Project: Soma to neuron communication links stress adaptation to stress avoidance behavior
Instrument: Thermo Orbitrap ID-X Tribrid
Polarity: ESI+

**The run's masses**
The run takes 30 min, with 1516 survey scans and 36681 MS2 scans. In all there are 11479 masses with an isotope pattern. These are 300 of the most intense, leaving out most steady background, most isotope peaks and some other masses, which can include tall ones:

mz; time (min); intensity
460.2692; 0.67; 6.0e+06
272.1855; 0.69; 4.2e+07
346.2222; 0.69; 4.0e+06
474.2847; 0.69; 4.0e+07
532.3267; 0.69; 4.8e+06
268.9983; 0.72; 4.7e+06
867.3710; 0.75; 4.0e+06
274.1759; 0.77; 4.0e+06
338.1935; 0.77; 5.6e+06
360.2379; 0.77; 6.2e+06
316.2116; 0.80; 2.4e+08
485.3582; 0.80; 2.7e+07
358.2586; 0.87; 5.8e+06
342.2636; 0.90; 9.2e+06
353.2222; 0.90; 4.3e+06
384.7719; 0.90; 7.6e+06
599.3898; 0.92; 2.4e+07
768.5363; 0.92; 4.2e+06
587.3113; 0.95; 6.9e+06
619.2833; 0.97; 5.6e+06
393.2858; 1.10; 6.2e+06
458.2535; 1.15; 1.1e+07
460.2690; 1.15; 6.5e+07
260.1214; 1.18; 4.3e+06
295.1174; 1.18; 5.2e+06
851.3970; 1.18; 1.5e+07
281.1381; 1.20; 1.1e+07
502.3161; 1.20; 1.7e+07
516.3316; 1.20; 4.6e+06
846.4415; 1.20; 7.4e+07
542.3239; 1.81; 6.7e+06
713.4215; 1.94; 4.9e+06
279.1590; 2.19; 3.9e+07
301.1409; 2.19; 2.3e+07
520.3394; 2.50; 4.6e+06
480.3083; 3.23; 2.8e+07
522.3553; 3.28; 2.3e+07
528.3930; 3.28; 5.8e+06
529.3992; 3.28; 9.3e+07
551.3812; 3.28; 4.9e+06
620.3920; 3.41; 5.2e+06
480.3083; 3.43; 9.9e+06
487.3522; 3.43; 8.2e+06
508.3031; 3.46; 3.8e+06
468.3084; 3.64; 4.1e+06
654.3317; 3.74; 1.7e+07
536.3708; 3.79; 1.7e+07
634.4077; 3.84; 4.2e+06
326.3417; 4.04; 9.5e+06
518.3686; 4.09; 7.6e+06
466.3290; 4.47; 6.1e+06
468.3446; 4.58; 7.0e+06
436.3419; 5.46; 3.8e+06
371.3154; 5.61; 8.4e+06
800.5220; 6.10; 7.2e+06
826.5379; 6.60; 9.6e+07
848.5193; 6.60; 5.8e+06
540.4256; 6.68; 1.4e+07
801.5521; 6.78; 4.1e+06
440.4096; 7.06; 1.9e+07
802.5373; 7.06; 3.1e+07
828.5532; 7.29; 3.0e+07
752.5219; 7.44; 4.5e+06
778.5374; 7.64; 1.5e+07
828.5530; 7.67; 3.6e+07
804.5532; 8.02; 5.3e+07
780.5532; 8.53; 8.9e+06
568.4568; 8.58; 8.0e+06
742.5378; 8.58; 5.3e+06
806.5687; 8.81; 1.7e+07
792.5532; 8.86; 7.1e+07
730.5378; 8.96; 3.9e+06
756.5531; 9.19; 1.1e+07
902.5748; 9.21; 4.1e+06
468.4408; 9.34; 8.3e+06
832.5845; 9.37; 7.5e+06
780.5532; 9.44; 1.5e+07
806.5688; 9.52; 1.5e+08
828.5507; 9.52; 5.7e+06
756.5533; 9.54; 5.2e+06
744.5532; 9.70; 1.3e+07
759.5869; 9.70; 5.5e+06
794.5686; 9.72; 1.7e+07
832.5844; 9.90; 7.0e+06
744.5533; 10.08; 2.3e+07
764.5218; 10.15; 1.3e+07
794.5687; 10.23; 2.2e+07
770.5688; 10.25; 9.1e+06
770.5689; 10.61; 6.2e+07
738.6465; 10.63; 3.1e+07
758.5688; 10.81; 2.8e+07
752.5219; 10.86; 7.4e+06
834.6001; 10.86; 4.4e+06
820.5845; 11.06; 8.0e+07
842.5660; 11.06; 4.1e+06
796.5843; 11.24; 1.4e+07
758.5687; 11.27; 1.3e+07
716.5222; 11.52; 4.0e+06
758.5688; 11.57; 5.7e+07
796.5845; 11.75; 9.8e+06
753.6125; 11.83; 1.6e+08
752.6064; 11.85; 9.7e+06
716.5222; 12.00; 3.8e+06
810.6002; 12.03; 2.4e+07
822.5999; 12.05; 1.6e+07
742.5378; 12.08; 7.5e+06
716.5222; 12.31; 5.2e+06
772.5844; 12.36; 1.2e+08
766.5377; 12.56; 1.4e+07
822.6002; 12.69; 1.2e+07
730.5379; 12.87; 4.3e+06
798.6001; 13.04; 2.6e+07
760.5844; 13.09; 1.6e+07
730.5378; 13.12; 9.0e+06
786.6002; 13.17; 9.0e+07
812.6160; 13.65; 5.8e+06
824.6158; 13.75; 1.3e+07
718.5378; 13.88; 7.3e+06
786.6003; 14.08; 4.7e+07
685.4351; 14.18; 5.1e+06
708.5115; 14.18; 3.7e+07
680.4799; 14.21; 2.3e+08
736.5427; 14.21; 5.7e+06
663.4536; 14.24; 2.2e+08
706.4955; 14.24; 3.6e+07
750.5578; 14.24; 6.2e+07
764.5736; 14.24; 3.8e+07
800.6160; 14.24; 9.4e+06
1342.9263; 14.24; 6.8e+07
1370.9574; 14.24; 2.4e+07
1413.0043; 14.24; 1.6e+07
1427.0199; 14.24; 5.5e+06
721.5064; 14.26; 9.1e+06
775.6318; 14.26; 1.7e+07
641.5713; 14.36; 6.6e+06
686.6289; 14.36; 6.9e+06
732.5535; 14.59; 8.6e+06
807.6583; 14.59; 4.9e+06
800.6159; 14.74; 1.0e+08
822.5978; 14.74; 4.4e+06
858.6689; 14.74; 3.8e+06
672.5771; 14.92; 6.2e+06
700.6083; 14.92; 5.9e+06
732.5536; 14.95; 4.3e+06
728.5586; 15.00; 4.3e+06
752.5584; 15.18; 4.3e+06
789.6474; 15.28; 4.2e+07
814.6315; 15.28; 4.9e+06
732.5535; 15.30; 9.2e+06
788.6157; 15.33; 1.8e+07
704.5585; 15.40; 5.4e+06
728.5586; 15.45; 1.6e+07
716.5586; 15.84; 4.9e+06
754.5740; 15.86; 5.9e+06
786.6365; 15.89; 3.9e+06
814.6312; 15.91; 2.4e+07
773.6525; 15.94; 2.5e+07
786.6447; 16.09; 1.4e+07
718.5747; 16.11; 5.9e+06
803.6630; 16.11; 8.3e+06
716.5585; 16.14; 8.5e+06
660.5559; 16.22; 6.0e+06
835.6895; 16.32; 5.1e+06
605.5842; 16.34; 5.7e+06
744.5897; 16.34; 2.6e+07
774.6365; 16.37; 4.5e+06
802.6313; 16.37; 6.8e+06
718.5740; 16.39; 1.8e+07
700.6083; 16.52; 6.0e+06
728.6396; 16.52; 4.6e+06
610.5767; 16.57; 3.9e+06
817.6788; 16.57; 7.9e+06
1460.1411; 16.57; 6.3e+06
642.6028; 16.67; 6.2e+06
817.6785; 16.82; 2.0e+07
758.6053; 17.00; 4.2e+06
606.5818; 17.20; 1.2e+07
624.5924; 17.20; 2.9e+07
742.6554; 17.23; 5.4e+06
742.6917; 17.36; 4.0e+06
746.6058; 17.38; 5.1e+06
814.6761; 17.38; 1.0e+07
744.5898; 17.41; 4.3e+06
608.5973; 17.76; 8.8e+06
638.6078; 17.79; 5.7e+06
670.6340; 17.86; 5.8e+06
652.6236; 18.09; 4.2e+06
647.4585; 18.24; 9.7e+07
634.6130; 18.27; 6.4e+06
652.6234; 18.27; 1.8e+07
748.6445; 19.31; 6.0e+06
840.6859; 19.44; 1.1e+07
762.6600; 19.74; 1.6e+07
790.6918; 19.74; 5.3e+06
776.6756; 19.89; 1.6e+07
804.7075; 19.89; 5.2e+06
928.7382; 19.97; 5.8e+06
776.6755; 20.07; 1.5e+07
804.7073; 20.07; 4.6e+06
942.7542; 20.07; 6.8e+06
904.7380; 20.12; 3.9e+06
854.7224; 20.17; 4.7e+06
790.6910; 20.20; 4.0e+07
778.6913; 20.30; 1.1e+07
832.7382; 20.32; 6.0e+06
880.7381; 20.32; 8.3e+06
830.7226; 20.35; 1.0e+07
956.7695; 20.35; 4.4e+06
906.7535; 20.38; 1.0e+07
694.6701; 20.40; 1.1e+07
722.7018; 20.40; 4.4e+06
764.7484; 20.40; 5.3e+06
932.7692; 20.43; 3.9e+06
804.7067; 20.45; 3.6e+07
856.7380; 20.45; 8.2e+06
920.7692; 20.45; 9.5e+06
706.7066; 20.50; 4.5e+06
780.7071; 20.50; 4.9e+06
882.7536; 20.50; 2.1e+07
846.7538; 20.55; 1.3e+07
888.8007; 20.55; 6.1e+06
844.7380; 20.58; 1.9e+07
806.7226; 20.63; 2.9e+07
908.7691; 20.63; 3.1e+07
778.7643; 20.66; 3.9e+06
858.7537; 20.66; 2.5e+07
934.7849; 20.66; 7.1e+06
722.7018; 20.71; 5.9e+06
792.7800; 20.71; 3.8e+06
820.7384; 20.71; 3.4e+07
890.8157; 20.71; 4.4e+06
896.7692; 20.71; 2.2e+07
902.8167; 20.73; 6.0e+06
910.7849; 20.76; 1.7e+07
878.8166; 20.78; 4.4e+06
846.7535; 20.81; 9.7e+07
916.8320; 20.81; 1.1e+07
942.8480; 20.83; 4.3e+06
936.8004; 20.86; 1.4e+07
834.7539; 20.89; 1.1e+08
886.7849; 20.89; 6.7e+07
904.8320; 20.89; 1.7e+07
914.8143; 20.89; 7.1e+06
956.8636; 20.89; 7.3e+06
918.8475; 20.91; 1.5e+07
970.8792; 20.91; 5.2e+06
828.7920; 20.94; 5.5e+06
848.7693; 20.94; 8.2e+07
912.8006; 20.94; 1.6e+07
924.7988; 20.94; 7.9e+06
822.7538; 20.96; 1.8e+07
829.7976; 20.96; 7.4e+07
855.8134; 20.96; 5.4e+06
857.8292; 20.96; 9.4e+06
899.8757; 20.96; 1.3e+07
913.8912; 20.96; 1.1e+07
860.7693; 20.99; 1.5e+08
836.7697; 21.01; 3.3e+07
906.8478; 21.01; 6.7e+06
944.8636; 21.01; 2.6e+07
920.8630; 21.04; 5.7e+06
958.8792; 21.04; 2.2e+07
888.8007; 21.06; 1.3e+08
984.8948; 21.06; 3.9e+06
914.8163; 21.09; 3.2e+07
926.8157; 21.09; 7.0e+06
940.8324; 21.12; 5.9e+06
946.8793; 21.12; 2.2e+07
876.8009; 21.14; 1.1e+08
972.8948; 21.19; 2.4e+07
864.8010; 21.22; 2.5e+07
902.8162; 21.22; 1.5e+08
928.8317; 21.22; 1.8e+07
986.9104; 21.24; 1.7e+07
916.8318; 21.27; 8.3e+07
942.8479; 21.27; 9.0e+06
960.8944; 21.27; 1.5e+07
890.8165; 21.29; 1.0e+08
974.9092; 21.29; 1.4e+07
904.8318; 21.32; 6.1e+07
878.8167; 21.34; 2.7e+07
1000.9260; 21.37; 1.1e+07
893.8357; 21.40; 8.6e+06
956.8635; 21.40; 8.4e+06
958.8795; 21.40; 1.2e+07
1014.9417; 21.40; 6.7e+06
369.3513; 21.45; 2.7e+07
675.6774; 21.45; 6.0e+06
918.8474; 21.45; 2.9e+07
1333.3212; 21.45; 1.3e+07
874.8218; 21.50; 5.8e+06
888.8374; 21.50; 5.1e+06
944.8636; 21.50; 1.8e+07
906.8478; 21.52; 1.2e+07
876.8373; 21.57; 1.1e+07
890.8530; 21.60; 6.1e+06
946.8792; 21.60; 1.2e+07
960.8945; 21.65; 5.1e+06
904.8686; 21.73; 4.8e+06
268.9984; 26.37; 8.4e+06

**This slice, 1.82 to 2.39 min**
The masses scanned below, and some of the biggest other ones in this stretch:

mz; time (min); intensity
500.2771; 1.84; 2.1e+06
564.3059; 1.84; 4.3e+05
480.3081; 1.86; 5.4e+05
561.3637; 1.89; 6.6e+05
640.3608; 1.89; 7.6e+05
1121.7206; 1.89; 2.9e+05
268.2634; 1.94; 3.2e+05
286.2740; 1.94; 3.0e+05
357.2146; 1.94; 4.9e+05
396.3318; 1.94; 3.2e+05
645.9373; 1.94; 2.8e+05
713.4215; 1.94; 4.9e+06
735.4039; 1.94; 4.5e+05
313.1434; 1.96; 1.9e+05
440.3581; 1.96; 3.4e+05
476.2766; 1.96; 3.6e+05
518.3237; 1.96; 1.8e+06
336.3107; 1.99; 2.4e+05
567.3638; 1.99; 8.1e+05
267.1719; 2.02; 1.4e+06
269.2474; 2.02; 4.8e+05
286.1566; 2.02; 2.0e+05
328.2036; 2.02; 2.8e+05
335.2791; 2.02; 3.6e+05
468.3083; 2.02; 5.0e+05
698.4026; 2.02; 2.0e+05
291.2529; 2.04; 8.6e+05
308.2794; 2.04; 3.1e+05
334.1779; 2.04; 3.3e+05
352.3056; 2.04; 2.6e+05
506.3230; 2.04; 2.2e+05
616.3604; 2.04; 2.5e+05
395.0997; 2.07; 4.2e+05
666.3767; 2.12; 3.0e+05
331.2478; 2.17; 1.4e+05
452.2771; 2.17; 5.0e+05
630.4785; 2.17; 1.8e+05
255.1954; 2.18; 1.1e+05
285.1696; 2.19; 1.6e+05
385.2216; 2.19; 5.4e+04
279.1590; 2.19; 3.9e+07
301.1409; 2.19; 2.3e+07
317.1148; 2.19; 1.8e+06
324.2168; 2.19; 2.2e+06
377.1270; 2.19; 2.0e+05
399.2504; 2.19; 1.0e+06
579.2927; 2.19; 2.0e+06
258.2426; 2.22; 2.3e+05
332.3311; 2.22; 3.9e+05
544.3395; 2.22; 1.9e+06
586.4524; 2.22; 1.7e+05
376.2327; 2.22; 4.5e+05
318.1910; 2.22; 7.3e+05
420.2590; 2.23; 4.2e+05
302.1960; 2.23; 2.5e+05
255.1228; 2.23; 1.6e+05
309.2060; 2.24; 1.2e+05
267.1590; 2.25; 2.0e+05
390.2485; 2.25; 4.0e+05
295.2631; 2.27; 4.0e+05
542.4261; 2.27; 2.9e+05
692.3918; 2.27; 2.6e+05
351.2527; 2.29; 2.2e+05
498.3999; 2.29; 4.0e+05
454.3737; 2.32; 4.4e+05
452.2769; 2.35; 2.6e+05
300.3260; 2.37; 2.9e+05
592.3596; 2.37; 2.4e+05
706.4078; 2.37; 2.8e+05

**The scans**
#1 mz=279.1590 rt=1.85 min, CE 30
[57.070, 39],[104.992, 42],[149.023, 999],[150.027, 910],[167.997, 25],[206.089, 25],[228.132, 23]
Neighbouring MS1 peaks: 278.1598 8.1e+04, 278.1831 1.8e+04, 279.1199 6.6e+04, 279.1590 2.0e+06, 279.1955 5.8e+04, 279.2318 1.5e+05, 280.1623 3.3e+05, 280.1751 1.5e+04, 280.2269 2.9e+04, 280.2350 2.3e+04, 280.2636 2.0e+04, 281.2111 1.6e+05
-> Tentatively Dibutyl phthalate, CCCCOC(=O)c1ccccc1C(=O)OCCCC or a related isomer (C16H22O4, [M+H]+). Class: Benzene and substituted derivatives.
Structure candidates for C16H22O4 [M+H]+, most likely first:
  Dibutyl phthalate, CCCCOC(=O)c1ccccc1C(=O)OCCCC: 32%
  Diisobutyl phthalate, CC(C)COC(=O)c1ccccc1C(=O)OCC(C)C: 7%
  other: 61%
Annotated peaks:
  149.023: C8H5O3+

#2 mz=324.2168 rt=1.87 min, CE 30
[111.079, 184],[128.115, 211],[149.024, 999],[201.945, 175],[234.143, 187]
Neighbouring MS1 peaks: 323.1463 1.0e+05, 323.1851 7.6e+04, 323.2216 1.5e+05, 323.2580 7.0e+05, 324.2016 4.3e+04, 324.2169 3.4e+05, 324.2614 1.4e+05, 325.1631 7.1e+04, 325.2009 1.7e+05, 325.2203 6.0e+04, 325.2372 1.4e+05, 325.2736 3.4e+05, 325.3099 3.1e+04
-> Best ion formula, uncertain: C18H30NO4+. Class: Benzene and substituted derivatives.
Annotated peaks:
  149.024: C8H5O3+

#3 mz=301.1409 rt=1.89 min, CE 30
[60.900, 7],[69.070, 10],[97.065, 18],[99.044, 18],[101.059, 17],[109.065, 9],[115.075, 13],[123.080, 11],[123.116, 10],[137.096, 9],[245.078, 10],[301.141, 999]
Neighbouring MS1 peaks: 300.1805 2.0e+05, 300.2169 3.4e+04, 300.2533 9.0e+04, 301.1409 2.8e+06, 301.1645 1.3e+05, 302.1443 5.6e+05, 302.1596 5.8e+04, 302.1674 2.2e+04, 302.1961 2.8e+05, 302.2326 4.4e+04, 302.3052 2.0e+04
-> Elutes with scan 1, and the two masses fit one molecule, C16H22O4, as [M+H]+ there and [M+Na]+ here. The ion is then C16H22NaO4+.
Annotated peaks:
  69.070: C5H9+
  97.065: C6H9O+
  99.044: C5H7O2+
  101.059: C5H9O2+
  109.065: C7H9O+
  115.075: C6H11O2+
  123.080: C8H11O+
  123.116: C9H15+
  137.096: C9H13O+
  245.078: C12H14NaO4+
  301.141: precursor

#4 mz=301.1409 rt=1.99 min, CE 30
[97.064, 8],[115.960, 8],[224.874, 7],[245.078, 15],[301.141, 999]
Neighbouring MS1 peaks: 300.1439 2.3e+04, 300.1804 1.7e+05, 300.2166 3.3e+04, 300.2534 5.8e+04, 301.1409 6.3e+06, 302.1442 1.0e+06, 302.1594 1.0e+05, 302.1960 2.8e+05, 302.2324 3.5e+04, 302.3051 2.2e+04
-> Elutes with scan 1, and together they fit one molecule, C16H22O4, as [M+H]+ there and [M+Na]+ here. The ion is then C16H22NaO4+.
Annotated peaks:
  97.064: C6H9O+
  245.078: C12H14NaO4+
  301.141: precursor

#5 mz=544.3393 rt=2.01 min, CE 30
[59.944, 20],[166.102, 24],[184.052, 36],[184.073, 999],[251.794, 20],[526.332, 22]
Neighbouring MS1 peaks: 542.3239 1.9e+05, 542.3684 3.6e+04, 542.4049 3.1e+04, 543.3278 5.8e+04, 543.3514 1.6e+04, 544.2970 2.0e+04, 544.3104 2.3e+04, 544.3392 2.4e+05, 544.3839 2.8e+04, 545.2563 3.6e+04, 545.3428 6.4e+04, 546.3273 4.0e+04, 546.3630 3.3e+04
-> The ion is C28H51NO7P+.
Annotated peaks:
  184.073: C5H15NO4P+

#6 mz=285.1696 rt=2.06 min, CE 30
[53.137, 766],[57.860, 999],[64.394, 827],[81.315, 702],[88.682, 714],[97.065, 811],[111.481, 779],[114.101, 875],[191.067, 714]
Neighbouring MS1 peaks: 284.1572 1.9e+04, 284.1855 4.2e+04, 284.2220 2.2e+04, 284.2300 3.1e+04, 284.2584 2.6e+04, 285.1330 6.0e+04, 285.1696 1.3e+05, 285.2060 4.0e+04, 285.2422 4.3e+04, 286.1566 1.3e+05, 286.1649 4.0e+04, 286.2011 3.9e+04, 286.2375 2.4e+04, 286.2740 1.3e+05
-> Best ion formula, uncertain: C15H25O5+. This scan alone may not settle the call. Much of the strong signal is not assigned to this ion. The spectrum may be mixed.

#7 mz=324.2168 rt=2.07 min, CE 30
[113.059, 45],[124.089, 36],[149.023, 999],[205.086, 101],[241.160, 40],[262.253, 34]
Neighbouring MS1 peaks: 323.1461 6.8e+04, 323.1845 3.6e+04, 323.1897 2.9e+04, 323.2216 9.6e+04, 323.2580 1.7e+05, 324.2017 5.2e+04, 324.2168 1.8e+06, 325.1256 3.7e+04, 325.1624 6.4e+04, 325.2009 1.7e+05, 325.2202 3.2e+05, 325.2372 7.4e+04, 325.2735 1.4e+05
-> The ion is C18H30NO4+. Class: Benzene and substituted derivatives.
Annotated peaks:
  113.059: C6H9O2+
  149.023: C8H5O3+

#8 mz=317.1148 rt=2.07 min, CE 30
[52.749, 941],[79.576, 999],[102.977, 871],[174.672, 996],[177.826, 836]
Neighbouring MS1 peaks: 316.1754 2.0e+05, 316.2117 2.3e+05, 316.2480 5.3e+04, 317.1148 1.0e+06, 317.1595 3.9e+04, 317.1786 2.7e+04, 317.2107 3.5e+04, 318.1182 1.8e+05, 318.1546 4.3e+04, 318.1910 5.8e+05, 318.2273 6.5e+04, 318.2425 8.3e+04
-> This mass peaks at the same time as that of scan 1, and the two masses fit one molecule, C16H22O4, as [M+H]+ there and [M+K]+ here. That would make the ion C16H22KO4+.

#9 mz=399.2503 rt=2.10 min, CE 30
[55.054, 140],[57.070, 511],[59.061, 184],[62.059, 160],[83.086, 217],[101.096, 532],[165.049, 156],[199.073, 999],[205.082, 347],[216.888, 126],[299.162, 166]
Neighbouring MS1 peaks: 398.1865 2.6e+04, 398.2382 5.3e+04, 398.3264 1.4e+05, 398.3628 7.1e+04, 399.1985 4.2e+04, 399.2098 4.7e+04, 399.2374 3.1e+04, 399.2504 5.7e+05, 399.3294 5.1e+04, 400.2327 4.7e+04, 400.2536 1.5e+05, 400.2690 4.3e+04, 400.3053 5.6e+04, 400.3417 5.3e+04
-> [M+H]+ of C18H39O7P: Tri(butoxyethyl)phosphate, CCCCOCCOP(=O)(OCCOCCCC)OCCOCCCC. Class: Organic phosphoric acids and derivatives.
Structure candidates for C18H39O7P [M+H]+, most likely first:
  Tri(butoxyethyl)phosphate, CCCCOCCOP(=O)(OCCOCCCC)OCCOCCCC: 92%
  other: 8%
Annotated peaks:
  55.054: C4H7+
  57.070: C4H9+
  83.086: C6H11+
  101.096: C6H13O+
  199.073: C6H16O5P+
  299.162: C12H28O6P+

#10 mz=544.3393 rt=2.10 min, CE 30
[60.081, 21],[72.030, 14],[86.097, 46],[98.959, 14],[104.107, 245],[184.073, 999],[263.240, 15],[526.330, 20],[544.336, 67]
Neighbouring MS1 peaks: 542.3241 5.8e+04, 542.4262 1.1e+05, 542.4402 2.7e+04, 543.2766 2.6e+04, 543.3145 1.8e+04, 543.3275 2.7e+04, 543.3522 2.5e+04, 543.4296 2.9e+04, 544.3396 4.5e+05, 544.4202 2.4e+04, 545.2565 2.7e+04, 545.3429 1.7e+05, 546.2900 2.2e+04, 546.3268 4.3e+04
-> lysophosphatidylcholine; LPC 20:4; C28H50NO7P; [M+H]+.
Annotated peaks:
  86.097: C5H12N+
  104.107: C5H14NO+
  184.073: C5H15NO4P+
  544.336: precursor

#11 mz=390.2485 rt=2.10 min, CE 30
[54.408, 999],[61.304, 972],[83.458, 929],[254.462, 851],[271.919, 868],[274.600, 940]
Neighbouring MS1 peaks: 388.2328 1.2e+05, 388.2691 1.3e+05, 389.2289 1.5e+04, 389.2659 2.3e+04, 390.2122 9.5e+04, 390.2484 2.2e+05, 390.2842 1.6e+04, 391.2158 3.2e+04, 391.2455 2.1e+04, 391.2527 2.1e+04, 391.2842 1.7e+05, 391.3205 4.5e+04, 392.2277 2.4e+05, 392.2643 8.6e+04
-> Best ion formula, uncertain: C19H36NO7+. This scan alone may not settle the call. Much of the strong signal is not assigned to this ion.

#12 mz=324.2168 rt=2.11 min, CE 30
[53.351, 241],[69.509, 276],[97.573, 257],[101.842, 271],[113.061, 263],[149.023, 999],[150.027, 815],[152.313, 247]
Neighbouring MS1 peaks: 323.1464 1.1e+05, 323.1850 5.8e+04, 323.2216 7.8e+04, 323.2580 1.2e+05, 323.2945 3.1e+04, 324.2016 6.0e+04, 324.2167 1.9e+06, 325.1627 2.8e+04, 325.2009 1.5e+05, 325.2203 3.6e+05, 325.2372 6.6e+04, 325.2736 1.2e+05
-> The ion is C18H30NO4+. This scan alone may not settle the call. Much of the strong signal is not assigned to this ion.

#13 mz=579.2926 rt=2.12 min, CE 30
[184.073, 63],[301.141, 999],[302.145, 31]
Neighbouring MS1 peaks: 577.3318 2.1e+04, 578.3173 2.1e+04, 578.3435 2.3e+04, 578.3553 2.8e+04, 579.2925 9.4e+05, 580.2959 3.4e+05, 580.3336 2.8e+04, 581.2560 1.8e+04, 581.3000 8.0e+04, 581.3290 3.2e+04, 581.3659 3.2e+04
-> This mass peaks at the same time as that of scan 1, and the two masses fit one molecule, C16H22O4, as [M+H]+ there and [2M+Na]+ here. So this ion is probably C32H44NaO8+.
Annotated peaks:
  301.141: C16H22NaO4+

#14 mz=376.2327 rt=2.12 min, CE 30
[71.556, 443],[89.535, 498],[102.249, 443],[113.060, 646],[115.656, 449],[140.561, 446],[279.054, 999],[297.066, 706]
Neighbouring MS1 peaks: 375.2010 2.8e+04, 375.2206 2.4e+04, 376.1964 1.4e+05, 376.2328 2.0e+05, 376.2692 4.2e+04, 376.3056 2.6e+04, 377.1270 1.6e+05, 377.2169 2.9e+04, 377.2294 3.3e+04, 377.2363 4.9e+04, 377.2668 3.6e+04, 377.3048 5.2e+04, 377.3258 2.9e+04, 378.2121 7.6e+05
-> Best ion formula, uncertain: C18H34NO7+. This scan alone may not settle the call. Much of the strong signal is not assigned to this ion. The spectrum may be mixed.

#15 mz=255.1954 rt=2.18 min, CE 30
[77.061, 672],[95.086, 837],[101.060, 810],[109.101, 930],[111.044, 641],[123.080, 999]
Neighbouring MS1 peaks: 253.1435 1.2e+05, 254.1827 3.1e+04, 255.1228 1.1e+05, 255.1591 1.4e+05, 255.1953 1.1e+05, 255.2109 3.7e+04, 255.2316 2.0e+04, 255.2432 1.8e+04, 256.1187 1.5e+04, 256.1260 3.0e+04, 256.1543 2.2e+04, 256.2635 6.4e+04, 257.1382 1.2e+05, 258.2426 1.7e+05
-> The ion is C15H27O3+.
Structure candidates for C15H26O3 [M+H]+, most likely first:
  CCC(C)(O)C(=O)OCC1CCC2CC1C2(C)C: 8%
  CC1CCC(C(C)C)C2(C1)OCCC(CC=O)O2: 4%
  CC(=O)C1C(C)(C)CC2(CC1(C)C)OCCCO2: 3%
  other: 85%
Annotated peaks:
  95.086: C7H11+
  101.060: C5H9O2+
  109.101: C8H13+
  111.044: C6H7O2+
  123.080: C8H11O+

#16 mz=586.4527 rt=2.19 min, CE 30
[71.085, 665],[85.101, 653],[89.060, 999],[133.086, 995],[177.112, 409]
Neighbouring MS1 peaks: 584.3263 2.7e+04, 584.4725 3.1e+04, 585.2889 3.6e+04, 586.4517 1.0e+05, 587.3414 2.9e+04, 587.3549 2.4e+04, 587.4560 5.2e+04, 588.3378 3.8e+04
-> Likely formula C29H60O10 ([M+NH4]+, ion C29H64NO10+). Class: Organooxygen compounds.
Structure candidates for C29H60O10 [M+NH4]+, most likely first:
  CCCCCCCCCCCOCCOCCOCCOCCOCCOCCOCCOCCOCCO: 50%
  other: 50%
Annotated peaks:
  71.085: C5H11+
  85.101: C6H13+
  89.060: C4H9O2+
  133.086: C6H13O3+
  177.112: C8H17O4+

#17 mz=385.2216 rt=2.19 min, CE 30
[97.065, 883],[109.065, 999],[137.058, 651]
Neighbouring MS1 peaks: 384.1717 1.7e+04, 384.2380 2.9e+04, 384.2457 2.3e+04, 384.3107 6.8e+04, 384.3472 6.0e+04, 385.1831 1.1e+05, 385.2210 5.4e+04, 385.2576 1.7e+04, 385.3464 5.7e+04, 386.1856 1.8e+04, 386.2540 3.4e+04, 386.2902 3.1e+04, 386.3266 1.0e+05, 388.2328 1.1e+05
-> Best ion formula, uncertain: C20H33O7+. The spectrum may be mixed.
Annotated peaks:
  97.065: C6H9O+
  109.065: C7H9O+

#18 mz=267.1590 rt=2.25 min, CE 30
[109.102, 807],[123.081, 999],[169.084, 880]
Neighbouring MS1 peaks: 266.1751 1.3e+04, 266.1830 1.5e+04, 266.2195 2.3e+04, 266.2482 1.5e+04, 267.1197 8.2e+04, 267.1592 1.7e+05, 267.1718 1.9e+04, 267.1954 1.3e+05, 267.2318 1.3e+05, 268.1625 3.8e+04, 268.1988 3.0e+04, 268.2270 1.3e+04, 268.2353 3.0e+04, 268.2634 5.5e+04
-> The ion is C15H23O4+.
Annotated peaks:
  109.102: C8H13+
  123.081: C8H11O+

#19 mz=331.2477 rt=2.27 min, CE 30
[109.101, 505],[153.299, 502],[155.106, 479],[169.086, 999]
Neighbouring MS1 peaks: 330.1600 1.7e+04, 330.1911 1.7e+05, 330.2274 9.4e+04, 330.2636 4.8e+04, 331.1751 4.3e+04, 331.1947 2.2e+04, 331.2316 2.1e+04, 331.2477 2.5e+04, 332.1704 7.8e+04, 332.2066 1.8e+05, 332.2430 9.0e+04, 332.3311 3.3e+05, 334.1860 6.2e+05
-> The ion is C18H35O5+. The spectrum may be mixed.
Annotated peaks:
  109.101: C8H13+
  155.106: C9H15O2+
  169.086: C9H13O3+

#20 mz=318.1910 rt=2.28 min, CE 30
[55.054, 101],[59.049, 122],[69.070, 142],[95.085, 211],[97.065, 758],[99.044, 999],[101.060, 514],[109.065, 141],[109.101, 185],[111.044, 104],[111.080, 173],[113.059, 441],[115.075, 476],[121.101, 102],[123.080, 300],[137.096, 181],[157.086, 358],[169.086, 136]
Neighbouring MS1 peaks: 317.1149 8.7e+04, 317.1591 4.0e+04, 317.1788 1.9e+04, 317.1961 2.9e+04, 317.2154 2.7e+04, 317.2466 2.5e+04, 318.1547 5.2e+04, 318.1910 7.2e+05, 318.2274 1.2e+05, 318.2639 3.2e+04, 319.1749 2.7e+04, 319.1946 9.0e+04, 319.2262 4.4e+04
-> The ion is C15H28NO6+.
Annotated peaks:
  55.054: C4H7+
  59.049: C3H7O+
  69.070: C5H9+
  95.085: C7H11+
  97.065: C6H9O+
  99.044: C5H7O2+
  101.060: C5H9O2+
  109.065: C7H9O+
  109.101: C8H13+
  111.044: C6H7O2+
  111.080: C7H11O+
  113.059: C6H9O2+
  115.075: C6H11O2+
  121.101: C9H13+
  123.080: C8H11O+
  137.096: C9H13O+
  157.086: C8H13O3+
  169.086: C9H13O3+

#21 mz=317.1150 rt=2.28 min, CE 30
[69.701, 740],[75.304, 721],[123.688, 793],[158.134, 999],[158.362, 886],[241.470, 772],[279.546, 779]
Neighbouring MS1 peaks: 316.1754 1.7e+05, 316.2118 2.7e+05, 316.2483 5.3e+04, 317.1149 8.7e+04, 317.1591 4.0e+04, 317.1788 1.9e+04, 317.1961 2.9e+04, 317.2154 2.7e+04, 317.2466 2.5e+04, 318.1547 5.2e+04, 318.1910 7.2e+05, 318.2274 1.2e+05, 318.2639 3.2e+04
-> This mass peaks at the same time as that of scan 1, and together they fit one molecule, C16H22O4, as [M+H]+ there and [M+K]+ here. That would make the ion C16H22KO4+.

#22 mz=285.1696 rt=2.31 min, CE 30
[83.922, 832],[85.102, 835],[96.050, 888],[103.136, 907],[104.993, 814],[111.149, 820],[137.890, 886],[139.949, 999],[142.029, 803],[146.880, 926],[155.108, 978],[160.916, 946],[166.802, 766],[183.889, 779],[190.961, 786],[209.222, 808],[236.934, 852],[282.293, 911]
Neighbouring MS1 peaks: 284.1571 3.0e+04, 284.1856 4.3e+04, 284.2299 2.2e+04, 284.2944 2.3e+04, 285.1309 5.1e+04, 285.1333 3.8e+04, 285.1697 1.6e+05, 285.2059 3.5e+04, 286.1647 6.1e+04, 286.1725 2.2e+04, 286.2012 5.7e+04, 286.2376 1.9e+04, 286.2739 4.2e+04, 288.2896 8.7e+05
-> Best ion formula, uncertain: C15H25O5+. This scan alone may not settle the call. Much of the strong signal is not assigned to this ion. The spectrum may be mixed.

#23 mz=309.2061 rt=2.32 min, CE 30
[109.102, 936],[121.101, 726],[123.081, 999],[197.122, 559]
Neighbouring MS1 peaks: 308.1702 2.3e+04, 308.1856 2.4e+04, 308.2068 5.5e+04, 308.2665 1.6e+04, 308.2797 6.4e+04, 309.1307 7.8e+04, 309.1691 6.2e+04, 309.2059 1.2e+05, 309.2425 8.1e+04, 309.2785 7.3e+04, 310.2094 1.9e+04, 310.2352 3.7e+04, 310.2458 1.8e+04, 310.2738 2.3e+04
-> Best ion formula, uncertain: C18H29O4+. The spectrum may be mixed.
Structure candidates for C18H28O4 [M+H]+, most likely first:
  CC(C)=CCCC(C)=CCCC(C)=CCOC(=O)CC(=O)O: 9%
  CCOC(=O)OC(=O)C(C)C1CCC(C)C2CCC(C)=CC21: 4%
  other: 87%
Annotated peaks:
  109.102: C8H13+
  121.101: C9H13+
  123.081: C8H11O+

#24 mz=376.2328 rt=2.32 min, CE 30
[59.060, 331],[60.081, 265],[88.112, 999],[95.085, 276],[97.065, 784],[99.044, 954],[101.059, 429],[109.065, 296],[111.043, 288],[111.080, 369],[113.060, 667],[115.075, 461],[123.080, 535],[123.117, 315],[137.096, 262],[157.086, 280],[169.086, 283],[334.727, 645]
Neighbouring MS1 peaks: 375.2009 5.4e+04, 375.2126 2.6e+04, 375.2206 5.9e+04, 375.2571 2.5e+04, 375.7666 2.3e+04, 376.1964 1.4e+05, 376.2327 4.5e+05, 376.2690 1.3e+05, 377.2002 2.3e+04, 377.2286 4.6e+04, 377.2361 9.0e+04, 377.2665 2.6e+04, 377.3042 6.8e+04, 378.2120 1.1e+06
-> Best ion formula, uncertain: C18H34NO7+.
Annotated peaks:
  95.085: C7H11+
  97.065: C6H9O+
  99.044: C5H7O2+
  101.059: C5H9O2+
  109.065: C7H9O+
  111.043: C6H7O2+
  111.080: C7H11O+
  113.060: C6H9O2+
  115.075: C6H11O2+
  123.080: C8H11O+
  123.117: C9H15+
  137.096: C9H13O+
  157.086: C8H13O3+
  169.086: C9H13O3+

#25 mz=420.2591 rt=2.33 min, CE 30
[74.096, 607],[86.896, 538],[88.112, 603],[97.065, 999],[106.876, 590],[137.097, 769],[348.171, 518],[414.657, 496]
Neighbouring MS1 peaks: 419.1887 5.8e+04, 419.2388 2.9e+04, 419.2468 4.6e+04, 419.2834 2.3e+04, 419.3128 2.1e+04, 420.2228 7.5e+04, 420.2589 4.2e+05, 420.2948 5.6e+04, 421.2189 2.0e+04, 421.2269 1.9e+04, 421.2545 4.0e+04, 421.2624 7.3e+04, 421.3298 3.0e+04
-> Best ion formula, uncertain: C20H38NO8+. This scan alone may not settle the call.

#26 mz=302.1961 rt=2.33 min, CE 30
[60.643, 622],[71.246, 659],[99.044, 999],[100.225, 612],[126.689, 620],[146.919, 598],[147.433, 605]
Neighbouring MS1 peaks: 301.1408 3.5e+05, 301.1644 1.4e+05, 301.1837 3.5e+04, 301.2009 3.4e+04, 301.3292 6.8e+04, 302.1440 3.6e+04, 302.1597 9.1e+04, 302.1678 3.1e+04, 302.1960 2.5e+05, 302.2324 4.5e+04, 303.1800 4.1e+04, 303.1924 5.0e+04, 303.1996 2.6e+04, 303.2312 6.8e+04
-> Best ion formula, uncertain: C15H28NO5+. This scan alone may not settle the call. Much of the strong signal is not assigned to this ion.

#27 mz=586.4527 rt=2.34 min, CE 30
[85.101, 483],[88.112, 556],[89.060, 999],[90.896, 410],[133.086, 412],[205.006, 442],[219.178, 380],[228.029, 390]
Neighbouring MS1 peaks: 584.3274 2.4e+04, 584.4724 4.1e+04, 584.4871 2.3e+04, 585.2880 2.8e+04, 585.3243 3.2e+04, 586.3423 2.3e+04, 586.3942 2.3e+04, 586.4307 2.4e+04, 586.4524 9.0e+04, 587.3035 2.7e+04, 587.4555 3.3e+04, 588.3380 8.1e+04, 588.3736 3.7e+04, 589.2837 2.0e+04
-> Best ion formula, uncertain: C29H64NO10+.
Annotated peaks:
  85.101: C6H13+
  89.060: C4H9O2+
  133.086: C6H13O3+

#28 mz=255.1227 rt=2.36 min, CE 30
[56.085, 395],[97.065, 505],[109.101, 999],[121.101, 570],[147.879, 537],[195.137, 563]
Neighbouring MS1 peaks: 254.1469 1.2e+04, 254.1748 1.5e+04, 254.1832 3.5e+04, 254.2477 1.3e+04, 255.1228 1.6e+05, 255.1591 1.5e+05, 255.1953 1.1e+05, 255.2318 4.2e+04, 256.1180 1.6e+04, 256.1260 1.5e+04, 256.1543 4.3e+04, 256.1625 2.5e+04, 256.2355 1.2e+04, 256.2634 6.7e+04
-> Best ion formula, uncertain: C13H19O5+. This scan alone may not settle the call. The spectrum may be mixed.
Annotated peaks:
  97.065: C6H9O+
  109.101: C8H13+
  121.101: C9H13+

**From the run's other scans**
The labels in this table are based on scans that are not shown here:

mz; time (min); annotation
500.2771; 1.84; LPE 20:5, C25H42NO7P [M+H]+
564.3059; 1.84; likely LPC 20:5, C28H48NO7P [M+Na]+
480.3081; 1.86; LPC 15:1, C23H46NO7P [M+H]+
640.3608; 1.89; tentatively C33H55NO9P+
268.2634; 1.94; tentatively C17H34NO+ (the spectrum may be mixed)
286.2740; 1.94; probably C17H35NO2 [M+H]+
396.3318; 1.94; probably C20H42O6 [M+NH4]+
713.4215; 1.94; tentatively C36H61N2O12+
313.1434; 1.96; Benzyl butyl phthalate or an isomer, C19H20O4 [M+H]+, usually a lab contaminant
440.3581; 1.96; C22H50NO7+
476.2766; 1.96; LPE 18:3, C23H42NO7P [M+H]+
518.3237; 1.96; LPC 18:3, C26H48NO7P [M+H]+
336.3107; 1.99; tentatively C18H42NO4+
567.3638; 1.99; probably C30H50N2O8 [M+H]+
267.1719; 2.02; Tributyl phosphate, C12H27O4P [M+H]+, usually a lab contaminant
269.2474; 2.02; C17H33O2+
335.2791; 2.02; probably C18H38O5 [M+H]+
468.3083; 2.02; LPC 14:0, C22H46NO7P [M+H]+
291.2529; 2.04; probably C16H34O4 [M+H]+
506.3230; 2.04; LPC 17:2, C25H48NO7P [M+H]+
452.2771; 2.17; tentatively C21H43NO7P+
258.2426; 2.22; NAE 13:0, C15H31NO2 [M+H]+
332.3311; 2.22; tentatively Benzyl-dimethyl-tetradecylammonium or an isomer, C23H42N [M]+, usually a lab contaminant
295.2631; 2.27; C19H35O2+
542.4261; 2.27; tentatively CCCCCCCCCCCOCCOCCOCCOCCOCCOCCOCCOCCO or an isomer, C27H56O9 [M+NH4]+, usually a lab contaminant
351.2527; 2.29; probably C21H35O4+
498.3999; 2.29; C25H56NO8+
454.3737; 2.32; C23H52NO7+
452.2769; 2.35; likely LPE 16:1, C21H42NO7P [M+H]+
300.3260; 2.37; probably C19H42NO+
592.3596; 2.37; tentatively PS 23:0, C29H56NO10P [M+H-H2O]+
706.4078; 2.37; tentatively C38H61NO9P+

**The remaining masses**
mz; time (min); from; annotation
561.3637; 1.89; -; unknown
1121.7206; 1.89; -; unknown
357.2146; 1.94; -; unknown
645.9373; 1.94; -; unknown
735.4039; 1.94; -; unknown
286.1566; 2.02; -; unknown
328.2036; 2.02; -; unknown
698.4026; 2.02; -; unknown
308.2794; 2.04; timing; probably [M+NH4]+ of the molecule that gives 291.2529 (C16H34O4)
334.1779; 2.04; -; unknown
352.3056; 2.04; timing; probably [M+NH4]+ of the molecule that gives 335.2791 (C18H38O5)
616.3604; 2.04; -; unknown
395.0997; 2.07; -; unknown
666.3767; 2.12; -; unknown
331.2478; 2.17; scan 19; C18H35O5+ (the spectrum may be mixed)
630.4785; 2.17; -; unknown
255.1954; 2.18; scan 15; C15H27O3+
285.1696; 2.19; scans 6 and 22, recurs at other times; tentatively C15H25O5+ (the spectrum may be mixed) (perhaps background, or a peak's tail)
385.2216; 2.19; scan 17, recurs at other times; tentatively C20H33O7+ (the spectrum may be mixed) (perhaps background, or a peak's tail)
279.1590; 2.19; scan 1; tentatively Dibutyl phthalate or an isomer, C16H22O4 [M+H]+, usually a lab contaminant
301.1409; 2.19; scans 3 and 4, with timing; probably [M+Na]+ of the molecule that gives 279.1590 (tentatively Dibutyl phthalate or an isomer), usually a lab contaminant
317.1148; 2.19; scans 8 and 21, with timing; probably [M+K]+ of the molecule that gives 279.1590 (tentatively Dibutyl phthalate or an isomer), usually a lab contaminant
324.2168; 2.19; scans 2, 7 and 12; tentatively C18H30NO4+
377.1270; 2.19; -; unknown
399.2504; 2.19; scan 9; Tri(butoxyethyl)phosphate, C18H39O7P [M+H]+, usually a lab contaminant
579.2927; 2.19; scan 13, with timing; probably [2M+Na]+ of the molecule that gives 279.1590 (tentatively Dibutyl phthalate or an isomer), usually a lab contaminant
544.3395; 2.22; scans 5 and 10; LPC 20:4, C28H50NO7P [M+H]+
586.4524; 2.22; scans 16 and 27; probably C29H60O10 [M+NH4]+
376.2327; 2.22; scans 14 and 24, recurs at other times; tentatively C18H34NO7+ (the spectrum may be mixed) (perhaps background, or a peak's tail)
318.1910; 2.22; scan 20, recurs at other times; C15H28NO6+ (perhaps background, or a peak's tail)
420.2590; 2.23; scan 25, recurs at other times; tentatively C20H38NO8+ (perhaps background, or a peak's tail)
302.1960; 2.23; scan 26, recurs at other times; tentatively C15H28NO5+ (the spectrum may be mixed) (perhaps background, or a peak's tail)
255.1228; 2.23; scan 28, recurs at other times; tentatively C13H19O5+ (the spectrum may be mixed) (perhaps background, or a peak's tail)
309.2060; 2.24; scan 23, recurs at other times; tentatively C18H29O4+ (the spectrum may be mixed) (perhaps background, or a peak's tail)
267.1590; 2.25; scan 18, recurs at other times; C15H23O4+ (perhaps background, or a peak's tail)
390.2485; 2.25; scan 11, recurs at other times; tentatively C19H36NO7+ (the spectrum may be mixed) (perhaps background, or a peak's tail)
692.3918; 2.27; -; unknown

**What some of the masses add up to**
- At 2.02 min, 2 masses probably come from one molecule, C18H38O5: 335.2791 [M+H]+ and 352.3056 [M+NH4]+.
- At 2.04 min, 2 masses probably come from one molecule, C16H34O4: 291.2529 [M+H]+ and 308.2794 [M+NH4]+.
- At 2.19 min, 4 masses probably come from one molecule, tentatively Dibutyl phthalate or an isomer (C16H22O4), usually a lab contaminant: 279.1590 [M+H]+, 301.1409 [M+Na]+, 317.1148 [M+K]+ and 579.2927 [2M+Na]+.